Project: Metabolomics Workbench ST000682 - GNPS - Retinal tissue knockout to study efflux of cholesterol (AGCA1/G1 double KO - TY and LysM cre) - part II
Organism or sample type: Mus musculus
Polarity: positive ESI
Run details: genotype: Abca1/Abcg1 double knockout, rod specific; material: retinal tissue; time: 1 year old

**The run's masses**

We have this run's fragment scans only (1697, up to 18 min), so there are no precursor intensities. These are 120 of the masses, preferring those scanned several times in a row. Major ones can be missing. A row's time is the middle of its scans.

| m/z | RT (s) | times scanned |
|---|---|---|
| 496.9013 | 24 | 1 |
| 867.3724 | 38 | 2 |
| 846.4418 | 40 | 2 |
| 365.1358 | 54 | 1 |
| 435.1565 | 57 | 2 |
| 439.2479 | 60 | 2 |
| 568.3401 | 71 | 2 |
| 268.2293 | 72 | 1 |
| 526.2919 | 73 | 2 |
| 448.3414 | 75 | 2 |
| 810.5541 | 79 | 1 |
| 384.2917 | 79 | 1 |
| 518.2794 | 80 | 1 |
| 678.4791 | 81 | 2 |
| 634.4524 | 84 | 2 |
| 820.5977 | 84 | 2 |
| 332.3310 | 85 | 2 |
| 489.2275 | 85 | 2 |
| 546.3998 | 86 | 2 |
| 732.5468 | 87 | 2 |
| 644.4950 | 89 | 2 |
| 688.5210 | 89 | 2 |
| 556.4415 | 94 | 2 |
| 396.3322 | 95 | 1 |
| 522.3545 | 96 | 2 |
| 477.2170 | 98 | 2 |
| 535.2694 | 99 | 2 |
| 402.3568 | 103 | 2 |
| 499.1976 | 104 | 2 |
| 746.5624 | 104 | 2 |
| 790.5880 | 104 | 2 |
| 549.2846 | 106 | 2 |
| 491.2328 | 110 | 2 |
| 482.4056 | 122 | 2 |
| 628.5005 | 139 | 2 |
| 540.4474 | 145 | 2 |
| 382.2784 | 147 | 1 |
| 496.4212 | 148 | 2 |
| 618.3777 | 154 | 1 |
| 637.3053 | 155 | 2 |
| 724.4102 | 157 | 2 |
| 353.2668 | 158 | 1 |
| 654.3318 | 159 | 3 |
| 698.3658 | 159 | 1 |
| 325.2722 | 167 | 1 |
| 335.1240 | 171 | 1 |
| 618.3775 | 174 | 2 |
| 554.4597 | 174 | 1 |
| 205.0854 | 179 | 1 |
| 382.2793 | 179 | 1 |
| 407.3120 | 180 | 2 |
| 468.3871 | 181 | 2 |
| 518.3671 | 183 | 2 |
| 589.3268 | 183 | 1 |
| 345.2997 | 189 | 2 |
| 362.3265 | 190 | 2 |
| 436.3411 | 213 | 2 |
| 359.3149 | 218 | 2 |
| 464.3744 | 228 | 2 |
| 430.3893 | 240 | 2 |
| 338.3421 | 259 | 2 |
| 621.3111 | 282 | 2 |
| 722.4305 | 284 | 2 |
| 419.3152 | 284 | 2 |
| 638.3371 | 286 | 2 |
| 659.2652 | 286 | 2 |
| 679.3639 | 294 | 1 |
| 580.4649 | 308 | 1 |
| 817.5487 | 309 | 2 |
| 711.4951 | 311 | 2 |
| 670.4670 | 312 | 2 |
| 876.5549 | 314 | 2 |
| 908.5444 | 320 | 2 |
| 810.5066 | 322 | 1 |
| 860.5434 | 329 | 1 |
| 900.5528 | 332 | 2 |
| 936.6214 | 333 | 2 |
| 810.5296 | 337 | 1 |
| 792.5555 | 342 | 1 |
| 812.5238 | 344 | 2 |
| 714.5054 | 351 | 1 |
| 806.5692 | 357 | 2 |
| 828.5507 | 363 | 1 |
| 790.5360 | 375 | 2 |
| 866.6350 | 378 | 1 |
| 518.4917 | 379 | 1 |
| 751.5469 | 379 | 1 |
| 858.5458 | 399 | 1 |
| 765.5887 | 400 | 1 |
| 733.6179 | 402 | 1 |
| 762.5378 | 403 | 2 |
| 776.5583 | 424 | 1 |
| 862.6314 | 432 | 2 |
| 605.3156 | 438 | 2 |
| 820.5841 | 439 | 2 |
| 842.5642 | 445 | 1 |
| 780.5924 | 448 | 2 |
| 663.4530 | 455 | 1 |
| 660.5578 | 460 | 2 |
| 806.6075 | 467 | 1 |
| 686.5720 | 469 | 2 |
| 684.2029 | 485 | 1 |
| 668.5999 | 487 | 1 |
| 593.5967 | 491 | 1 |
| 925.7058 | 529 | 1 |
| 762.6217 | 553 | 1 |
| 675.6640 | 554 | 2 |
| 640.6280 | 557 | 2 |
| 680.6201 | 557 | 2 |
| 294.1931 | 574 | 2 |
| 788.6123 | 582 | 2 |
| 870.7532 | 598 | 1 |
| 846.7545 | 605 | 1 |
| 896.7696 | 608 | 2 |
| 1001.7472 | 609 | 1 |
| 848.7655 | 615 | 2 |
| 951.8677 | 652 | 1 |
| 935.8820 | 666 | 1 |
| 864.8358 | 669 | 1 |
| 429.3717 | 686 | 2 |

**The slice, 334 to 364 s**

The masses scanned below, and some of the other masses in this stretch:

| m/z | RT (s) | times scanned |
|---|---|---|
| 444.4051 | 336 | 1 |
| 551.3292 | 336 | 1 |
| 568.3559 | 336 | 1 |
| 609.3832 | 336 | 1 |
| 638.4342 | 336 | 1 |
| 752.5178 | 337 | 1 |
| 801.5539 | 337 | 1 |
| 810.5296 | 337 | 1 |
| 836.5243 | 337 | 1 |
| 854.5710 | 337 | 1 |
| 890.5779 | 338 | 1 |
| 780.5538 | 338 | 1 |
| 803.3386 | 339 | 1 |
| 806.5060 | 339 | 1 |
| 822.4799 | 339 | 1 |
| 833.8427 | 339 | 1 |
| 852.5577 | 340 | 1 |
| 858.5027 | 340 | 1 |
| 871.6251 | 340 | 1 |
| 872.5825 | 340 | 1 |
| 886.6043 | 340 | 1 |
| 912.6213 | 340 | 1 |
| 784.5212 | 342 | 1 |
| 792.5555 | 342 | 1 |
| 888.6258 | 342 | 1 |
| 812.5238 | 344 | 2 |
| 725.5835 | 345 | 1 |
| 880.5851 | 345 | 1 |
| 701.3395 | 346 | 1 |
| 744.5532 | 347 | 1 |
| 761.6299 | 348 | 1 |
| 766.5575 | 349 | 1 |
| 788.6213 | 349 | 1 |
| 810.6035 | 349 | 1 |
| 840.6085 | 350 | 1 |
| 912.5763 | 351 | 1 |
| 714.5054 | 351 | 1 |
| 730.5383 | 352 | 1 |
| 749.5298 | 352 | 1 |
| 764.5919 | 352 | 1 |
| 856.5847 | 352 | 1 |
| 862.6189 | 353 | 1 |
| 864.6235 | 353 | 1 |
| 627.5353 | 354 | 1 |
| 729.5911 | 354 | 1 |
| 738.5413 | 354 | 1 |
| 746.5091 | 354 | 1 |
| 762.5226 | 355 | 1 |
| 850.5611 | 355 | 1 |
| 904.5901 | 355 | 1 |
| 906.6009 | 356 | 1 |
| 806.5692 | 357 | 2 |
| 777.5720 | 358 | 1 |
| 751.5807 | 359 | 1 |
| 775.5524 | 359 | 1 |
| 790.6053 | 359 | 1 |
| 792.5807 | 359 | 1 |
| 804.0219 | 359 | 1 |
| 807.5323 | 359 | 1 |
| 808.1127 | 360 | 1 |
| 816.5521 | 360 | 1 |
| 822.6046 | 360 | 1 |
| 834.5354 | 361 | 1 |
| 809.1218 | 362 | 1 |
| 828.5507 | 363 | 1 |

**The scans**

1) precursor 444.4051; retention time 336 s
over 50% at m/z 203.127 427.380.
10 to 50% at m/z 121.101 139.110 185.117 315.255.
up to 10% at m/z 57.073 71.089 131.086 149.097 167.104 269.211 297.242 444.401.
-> Best ion formula, uncertain: C26H54NO4+. This scan alone may not settle the call.
Peak formulas, by exact mass: 121.101: C9H13+; 185.117: C10H17O3+; 203.127: C10H19O4+; 427.380: C26H51O4+ loss of NH3; 444.401: precursor
Ranked candidates for C26H50O4 [M+NH4]+: Dioctyl sebacate, CCCCCCCCOC(=O)CCCCCCCCC(=O)OCCCCCCCC: 0.15; 10-O-octan-2-yl 1-O-octyl decanedioate, CCCCCCCCOC(=O)CCCCCCCCC(=O)OC(C)CCCCCC: 0.04; dioctan-2-yl decanedioate, CCCCCCC(C)OC(=O)CCCCCCCCC(=O)OC(C)CCCCCC: 0.03; something else: 0.78

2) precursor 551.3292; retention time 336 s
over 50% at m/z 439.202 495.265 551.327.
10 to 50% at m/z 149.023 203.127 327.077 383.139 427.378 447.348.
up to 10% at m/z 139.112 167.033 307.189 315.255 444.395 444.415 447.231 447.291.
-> [M+H]+ of C34H47O4P; best candidate, uncertain: bis(2,4-ditert-butylphenyl) phenyl phosphate, CC(C)(C)c1ccc(OP(=O)(Oc2ccccc2)Oc2ccc(C(C)(C)C)cc2C(C)(C)C)c(C(C)(C)C)c1. Likely class: Organic phosphoric acids and derivatives.
Peak formulas, by exact mass: 327.077: C18H16O4P+; 383.139: C22H24O4P+ loss of C12H24; 439.202: C26H32O4P+ loss of C8H16; 495.265: C30H40O4P+ loss of C4H8; 551.327: precursor
Ranked candidates for C34H47O4P [M+H]+: bis(2,4-ditert-butylphenyl) phenyl phosphate, CC(C)(C)c1ccc(OP(=O)(Oc2ccccc2)Oc2ccc(C(C)(C)C)cc2C(C)(C)C)c(C(C)(C)C)c1: 0.51; something else: 0.49

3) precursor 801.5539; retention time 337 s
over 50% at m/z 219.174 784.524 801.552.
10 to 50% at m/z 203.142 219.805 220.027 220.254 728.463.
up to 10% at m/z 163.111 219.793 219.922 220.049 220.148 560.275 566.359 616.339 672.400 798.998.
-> [M+NH4]+ of C48H69N3O6; best candidate, uncertain: Irganox 3114, CC(C)(C)c1cc(Cn2c(=O)n(Cc3cc(C(C)(C)C)c(O)c(C(C)(C)C)c3)c(=O)n(Cc3cc(C(C)(C)C)c(O)c(C(C)(C)C)c3)c2=O)cc(C(C)(C)C)c1O. Likely class: Benzene and substituted derivatives.
Peak formulas, by exact mass: 203.142: C14H19O+; 219.174: C15H23O+; 560.275: C32H38N3O6+; 616.339: C36H46N3O6+ loss of C12H27N; 672.400: C40H54N3O6+ loss of C8H19N; 728.463: C44H62N3O6+ loss of C4H11N; 784.524: C48H70N3O6+ loss of NH3; 801.552: precursor
Ranked candidates for C48H69N3O6 [M+NH4]+: Irganox 3114, CC(C)(C)c1cc(Cn2c(=O)n(Cc3cc(C(C)(C)C)c(O)c(C(C)(C)C)c3)c(=O)n(Cc3cc(C(C)(C)C)c(O)c(C(C)(C)C)c3)c2=O)cc(C(C)(C)C)c1O: 0.65; something else: 0.35

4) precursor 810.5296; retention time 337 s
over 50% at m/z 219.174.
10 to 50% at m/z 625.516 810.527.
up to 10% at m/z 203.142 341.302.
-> phosphatidylserine; PS 38:5; C44H76NO10P; [M+H]+. Sum composition; the individual chains are not resolved.
Peak formulas, by exact mass: 203.142: C14H19O+; 219.174: C15H23O+; 810.527: precursor

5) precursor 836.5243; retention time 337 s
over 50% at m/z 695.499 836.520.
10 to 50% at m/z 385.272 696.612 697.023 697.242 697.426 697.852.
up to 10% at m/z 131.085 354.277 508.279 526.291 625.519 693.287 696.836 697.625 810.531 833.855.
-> PE 44:12, C49H74NO8P, [M+H]+; phosphatidylethanolamine by its class-specific fragments. Only the total of carbons and double bonds is known.
Peak formulas, by exact mass: 526.291: C27H45NO7P+; 697.426: C41H62O7P+ loss of C8H13NO; 836.520: precursor

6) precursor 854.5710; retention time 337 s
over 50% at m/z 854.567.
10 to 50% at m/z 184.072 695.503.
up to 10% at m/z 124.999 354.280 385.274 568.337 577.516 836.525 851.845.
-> Fragments are those of a phosphatidylcholine. Mass fits PC 42:10, C50H80NO8P, as [M+H]+.
Peak formulas, by exact mass: 184.072: C5H15NO4P+; 385.274: C25H37O3+; 854.567: precursor

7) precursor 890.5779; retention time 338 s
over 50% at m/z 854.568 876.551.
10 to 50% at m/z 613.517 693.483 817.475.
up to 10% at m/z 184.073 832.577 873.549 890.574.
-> Best ion formula, uncertain: C46H85NO13P+. This scan alone may not settle the call.

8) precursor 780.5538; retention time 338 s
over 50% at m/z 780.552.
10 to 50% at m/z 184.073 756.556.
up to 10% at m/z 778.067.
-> Best ion formula, uncertain: C44H79NO8P+.

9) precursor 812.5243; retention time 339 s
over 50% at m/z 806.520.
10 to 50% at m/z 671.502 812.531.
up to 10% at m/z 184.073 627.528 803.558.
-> Best ion formula, uncertain: C47H75NO8P+. Much of the strong signal is not assigned to this ion.

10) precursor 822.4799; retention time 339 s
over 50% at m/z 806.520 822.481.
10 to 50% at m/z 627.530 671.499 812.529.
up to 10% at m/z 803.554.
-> Elutes with scan 3, and the two masses fit one molecule, C48H69N3O6, as [M+NH4]+ there and [M+K]+ here. That would make the ion C48H69KN3O6+.

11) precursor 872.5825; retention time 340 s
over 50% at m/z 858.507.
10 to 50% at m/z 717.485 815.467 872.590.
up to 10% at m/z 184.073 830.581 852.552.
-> Best ion formula, uncertain: C50H83NO9P+. This ion alone may not settle the call. Much of the strong signal is not assigned to this ion.

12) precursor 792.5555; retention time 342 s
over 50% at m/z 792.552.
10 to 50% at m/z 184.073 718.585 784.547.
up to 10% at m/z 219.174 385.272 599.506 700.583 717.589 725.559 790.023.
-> Best ion formula, uncertain: C45H79NO8P+.

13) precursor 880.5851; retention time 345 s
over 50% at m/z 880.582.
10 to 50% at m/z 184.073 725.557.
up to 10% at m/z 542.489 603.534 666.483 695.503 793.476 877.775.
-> Level 3: PC 44:11 | C52H82NO8P | [M+H]+.
Peak formulas, by exact mass: 184.073: C5H15NO4P+; 603.534: C39H71O4+; 666.483: C38H69NO6P+; 793.476: C47H70O8P+ loss of C5H13N; 880.582: precursor

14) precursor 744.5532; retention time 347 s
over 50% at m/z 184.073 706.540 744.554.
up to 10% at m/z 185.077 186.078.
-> Ion formula C41H79NO8P+; adduct and structure open. Likely class: Glycerophospholipids.
Peak formulas, by exact mass: 184.073: C5H15NO4P+; 706.540: C38H77NO8P+ loss of C3H2; 744.554: precursor

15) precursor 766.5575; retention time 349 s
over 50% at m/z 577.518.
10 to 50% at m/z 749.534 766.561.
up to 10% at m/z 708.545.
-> Level 3: PG 34:1 | C40H77O10P | [M+NH4]+.
Peak formulas, by exact mass: 577.518: C37H69O4+; 749.534: C40H78O10P+ loss of NH3; 766.561: precursor

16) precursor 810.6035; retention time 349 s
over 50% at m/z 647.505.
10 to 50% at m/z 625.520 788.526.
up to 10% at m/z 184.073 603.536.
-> Best ion formula, uncertain: C46H85NO8P+. This scan alone may not settle the call.
Peak formulas, by exact mass: 647.505: C43H67O4+

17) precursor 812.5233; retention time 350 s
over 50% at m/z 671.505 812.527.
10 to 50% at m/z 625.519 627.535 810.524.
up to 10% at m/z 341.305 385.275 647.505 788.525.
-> PE 42:10, C47H74NO8P, [M+H]+; phosphatidylethanolamine by its class-specific fragments. Only the total of carbons and double bonds is known.
Peak formulas, by exact mass: 385.275: C25H37O3+; 625.519: C41H69O4+ loss of C6H6NO4P; 627.535: C41H71O4+ loss of C6H4NO4P; 671.505: C45H67O4+ loss of C2H8NO4P

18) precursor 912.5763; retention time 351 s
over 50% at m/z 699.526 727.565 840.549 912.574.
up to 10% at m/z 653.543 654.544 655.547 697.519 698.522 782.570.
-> phosphatidylserine; PS 46:10; C52H82NO10P; [M+H]+.
Peak formulas, by exact mass: 840.549: C49H79NO8P+ loss of C3H4O2; 912.574: precursor

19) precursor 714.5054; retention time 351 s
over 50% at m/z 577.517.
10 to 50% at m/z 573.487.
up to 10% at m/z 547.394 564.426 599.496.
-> Best ion formula, uncertain: C39H73NO8P+. This scan alone may not settle the call.
Peak formulas, by exact mass: 573.487: C37H65O4+ loss of C2H8NO4P; 577.517: C37H69O4+ loss of C2H4NO4P

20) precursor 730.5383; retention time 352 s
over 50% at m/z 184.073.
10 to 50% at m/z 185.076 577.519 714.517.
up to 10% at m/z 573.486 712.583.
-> PC 32:2, C40H76NO8P, [M+H]+; phosphatidylcholine by its class-specific fragments. Only the total of carbons and double bonds is known.
Peak formulas, by exact mass: 184.073: C5H15NO4P+; 573.486: C37H65O4+; 577.519: C37H69O4+ loss of C3H8NO4P; 714.517: C40H75O8P+•

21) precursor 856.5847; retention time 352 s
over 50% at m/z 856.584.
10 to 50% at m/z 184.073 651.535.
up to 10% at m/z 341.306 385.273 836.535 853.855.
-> Lipid: PC 42:9 (C50H82NO8P, [M+H]+). Only the total of carbons and double bonds is known.
Peak formulas, by exact mass: 184.073: C5H15NO4P+; 341.306: C21H41O3+; 856.584: precursor

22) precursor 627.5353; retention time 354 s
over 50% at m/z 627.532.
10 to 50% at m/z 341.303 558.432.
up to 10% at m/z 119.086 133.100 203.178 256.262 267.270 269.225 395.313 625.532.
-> Best ion formula, uncertain: C41H71O4+.

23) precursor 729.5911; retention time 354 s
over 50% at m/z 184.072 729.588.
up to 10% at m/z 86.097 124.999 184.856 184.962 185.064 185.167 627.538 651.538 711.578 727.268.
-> Level 3: SM 36:2;O2 | C41H81N2O6P | [M+H]+. Only the total of carbons and double bonds is known.
Peak formulas, by exact mass: 124.999: C2H6O4P+; 184.072: C5H15NO4P+; 711.578: C41H80N2O5P+ loss of H2O; 729.588: precursor

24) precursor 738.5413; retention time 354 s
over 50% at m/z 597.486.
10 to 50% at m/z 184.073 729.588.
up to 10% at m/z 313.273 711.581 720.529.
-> Ion C42H77NO7P+, likely [M+H]+ of C42H76NO7P; structure open.
Peak formulas, by exact mass: 184.073: C5H15NO4P+; 313.273: C19H37O3+

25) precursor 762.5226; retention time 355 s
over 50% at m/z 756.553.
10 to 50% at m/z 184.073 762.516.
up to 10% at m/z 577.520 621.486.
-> Best ion formula, uncertain: C40H77NO10P+. This scan alone may not settle the call. Much of the strong signal is not assigned to this ion.

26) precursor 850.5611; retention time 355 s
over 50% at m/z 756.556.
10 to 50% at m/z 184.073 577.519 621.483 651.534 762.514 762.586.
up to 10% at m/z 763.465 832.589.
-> Best ion formula, uncertain: C47H81NO10P+. This scan alone may not settle the call.

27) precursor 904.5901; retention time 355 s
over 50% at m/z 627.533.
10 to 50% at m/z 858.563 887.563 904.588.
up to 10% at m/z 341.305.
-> Fragments are those of a phosphatidylinositol. Mass fits PI 38:4, C47H83O13P, as [M+NH4]+. Only the total of carbons and double bonds is known.
Peak formulas, by exact mass: 341.305: C21H41O3+; 627.533: C41H71O4+; 858.563: C46H83O12P+•; 887.563: C47H84O13P+ loss of NH3; 904.588: precursor

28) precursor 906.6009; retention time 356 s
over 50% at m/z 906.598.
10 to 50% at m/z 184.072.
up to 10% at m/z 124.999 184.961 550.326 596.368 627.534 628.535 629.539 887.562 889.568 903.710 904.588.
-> Level 3: PC 46:12 | C54H84NO8P | [M+H]+.
Peak formulas, by exact mass: 124.999: C2H6O4P+; 184.072: C5H15NO4P+; 596.368: C32H55NO7P+; 627.534: C41H71O4+; 906.598: precursor

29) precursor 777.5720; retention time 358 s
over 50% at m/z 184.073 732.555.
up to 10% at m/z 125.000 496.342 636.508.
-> Best ion formula, uncertain: C41H82N2O9P+.
Peak formulas, by exact mass: 184.073: C5H15NO4P+; 732.555: C40H79NO8P+ loss of CH3NO

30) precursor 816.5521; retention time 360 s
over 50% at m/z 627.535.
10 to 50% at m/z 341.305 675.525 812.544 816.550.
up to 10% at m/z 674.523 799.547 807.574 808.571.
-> Best ion formula, uncertain: C47H79NO8P+.
Peak formulas, by exact mass: 341.305: C21H41O3+; 627.535: C41H71O4+ loss of C6H8NO4P; 816.550: precursor

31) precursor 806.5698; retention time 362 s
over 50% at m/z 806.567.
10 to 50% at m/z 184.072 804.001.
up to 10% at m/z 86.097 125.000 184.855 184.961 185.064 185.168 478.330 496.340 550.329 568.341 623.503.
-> Lipid: PC 38:6 (C46H80NO8P, [M+H]+).
Peak formulas, by exact mass: 86.097: C5H12N+; 125.000: C2H6O4P+; 184.072: C5H15NO4P+; 478.330: C24H49NO6P+; 550.329: C30H49NO6P+; 806.567: precursor

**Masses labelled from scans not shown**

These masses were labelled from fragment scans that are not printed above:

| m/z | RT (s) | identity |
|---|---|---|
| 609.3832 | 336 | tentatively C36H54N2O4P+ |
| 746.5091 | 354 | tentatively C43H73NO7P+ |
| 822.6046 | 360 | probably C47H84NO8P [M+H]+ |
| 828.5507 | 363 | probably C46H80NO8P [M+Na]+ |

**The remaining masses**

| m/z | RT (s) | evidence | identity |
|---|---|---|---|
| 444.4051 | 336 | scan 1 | tentatively C26H54NO4+ |
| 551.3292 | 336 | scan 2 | tentatively bis(2,4-ditert-butylphenyl) phenyl phosphate, C34H47O4P [M+H]+, usually a lab contaminant |
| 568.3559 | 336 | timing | probably [M+NH4]+ of the molecule that gives 551.3292 (tentatively bis(2,4-ditert-butylphenyl) phenyl phosphate), usually a lab contaminant |
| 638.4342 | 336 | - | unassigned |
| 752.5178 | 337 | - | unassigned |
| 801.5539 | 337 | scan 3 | tentatively Irganox 3114, C48H69N3O6 [M+NH4]+, usually a lab contaminant |
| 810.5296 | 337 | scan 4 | PS 38:5, C44H76NO10P [M+H]+ |
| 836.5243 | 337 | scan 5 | PE 44:12, C49H74NO8P [M+H]+ |
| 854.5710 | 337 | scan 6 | PC 42:10, C50H80NO8P [M+H]+ |
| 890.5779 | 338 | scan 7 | tentatively C46H85NO13P+ |
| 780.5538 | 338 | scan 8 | tentatively C44H79NO8P+ |
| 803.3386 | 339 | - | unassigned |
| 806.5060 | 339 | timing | probably [M+Na]+ of the molecule that gives 801.5539 (tentatively Irganox 3114), usually a lab contaminant |
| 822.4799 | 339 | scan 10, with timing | probably [M+K]+ of the molecule that gives 801.5539 (tentatively Irganox 3114), usually a lab contaminant |
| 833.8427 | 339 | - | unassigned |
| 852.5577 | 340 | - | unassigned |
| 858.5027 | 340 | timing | probably [M+Na]+ of the molecule that gives 836.5243 (PE 44:12) |
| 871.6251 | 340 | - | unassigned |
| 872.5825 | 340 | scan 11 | tentatively C50H83NO9P+ (the spectrum may be mixed) |
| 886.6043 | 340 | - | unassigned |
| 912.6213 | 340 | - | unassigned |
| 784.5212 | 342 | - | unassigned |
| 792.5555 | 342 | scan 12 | tentatively C45H79NO8P+ |
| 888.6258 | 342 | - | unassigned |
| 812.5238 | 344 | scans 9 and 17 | PE 42:10, C47H74NO8P [M+H]+ |
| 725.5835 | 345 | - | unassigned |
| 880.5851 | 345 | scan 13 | PC 44:11, C52H82NO8P [M+H]+ |
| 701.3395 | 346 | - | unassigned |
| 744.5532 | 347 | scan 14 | C41H79NO8P+ |
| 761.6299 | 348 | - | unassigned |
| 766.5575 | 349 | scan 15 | PG 34:1 or its isomer BMP, C40H77O10P [M+NH4]+ |
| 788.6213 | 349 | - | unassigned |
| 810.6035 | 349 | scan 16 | tentatively C46H85NO8P+ |
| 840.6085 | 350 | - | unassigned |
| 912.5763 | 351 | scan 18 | PS 46:10, C52H82NO10P [M+H]+ |
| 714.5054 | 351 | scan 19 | tentatively C39H73NO8P+ |
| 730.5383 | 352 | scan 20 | PC 32:2, C40H76NO8P [M+H]+ |
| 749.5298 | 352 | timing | probably [M+H]+ of the molecule that gives 766.5575 (PG 34:1 or its isomer BMP) |
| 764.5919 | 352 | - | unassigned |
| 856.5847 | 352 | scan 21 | PC 42:9, C50H82NO8P [M+H]+ |
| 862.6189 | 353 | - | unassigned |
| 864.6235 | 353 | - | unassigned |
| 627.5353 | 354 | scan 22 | tentatively C41H71O4+ |
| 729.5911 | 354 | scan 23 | SM 36:2;O2, C41H81N2O6P [M+H]+ |
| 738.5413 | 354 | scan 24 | probably C42H76NO7P [M+H]+ |
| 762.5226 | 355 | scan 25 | tentatively C40H77NO10P+ (the spectrum may be mixed) |
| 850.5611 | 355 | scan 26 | tentatively C47H81NO10P+ |
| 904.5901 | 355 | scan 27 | PI 38:4, C47H83O13P [M+NH4]+ |
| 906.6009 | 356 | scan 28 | PC 46:12, C54H84NO8P [M+H]+ |
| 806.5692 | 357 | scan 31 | PC 38:6, C46H80NO8P [M+H]+ |
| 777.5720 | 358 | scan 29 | tentatively C41H82N2O9P+ |
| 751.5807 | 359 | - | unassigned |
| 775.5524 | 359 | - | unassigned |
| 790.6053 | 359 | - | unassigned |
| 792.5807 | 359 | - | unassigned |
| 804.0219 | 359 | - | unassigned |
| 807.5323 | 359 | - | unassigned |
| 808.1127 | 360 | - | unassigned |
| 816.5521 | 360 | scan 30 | tentatively C47H79NO8P+ |
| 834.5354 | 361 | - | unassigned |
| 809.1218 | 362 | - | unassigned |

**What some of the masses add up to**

- At 336 s, 2 masses probably come from one molecule, tentatively bis(2,4-ditert-butylphenyl) phenyl phosphate (C34H47O4P), usually a lab contaminant: 551.3292 [M+H]+ and 568.3559 [M+NH4]+.
- At 337 s, 3 masses probably come from one molecule, tentatively Irganox 3114 (C48H69N3O6), usually a lab contaminant: 801.5539 [M+NH4]+, 806.5060 [M+Na]+ and 822.4799 [M+K]+.
- At 337 s, 2 masses probably come from one molecule, PE 44:12 (C49H74NO8P): 836.5243 [M+H]+ and 858.5027 [M+Na]+.
- At 349 s, 2 masses probably come from one molecule, PG 34:1 or its isomer BMP (C40H77O10P): 766.5575 [M+NH4]+ and 749.5298 [M+H]+.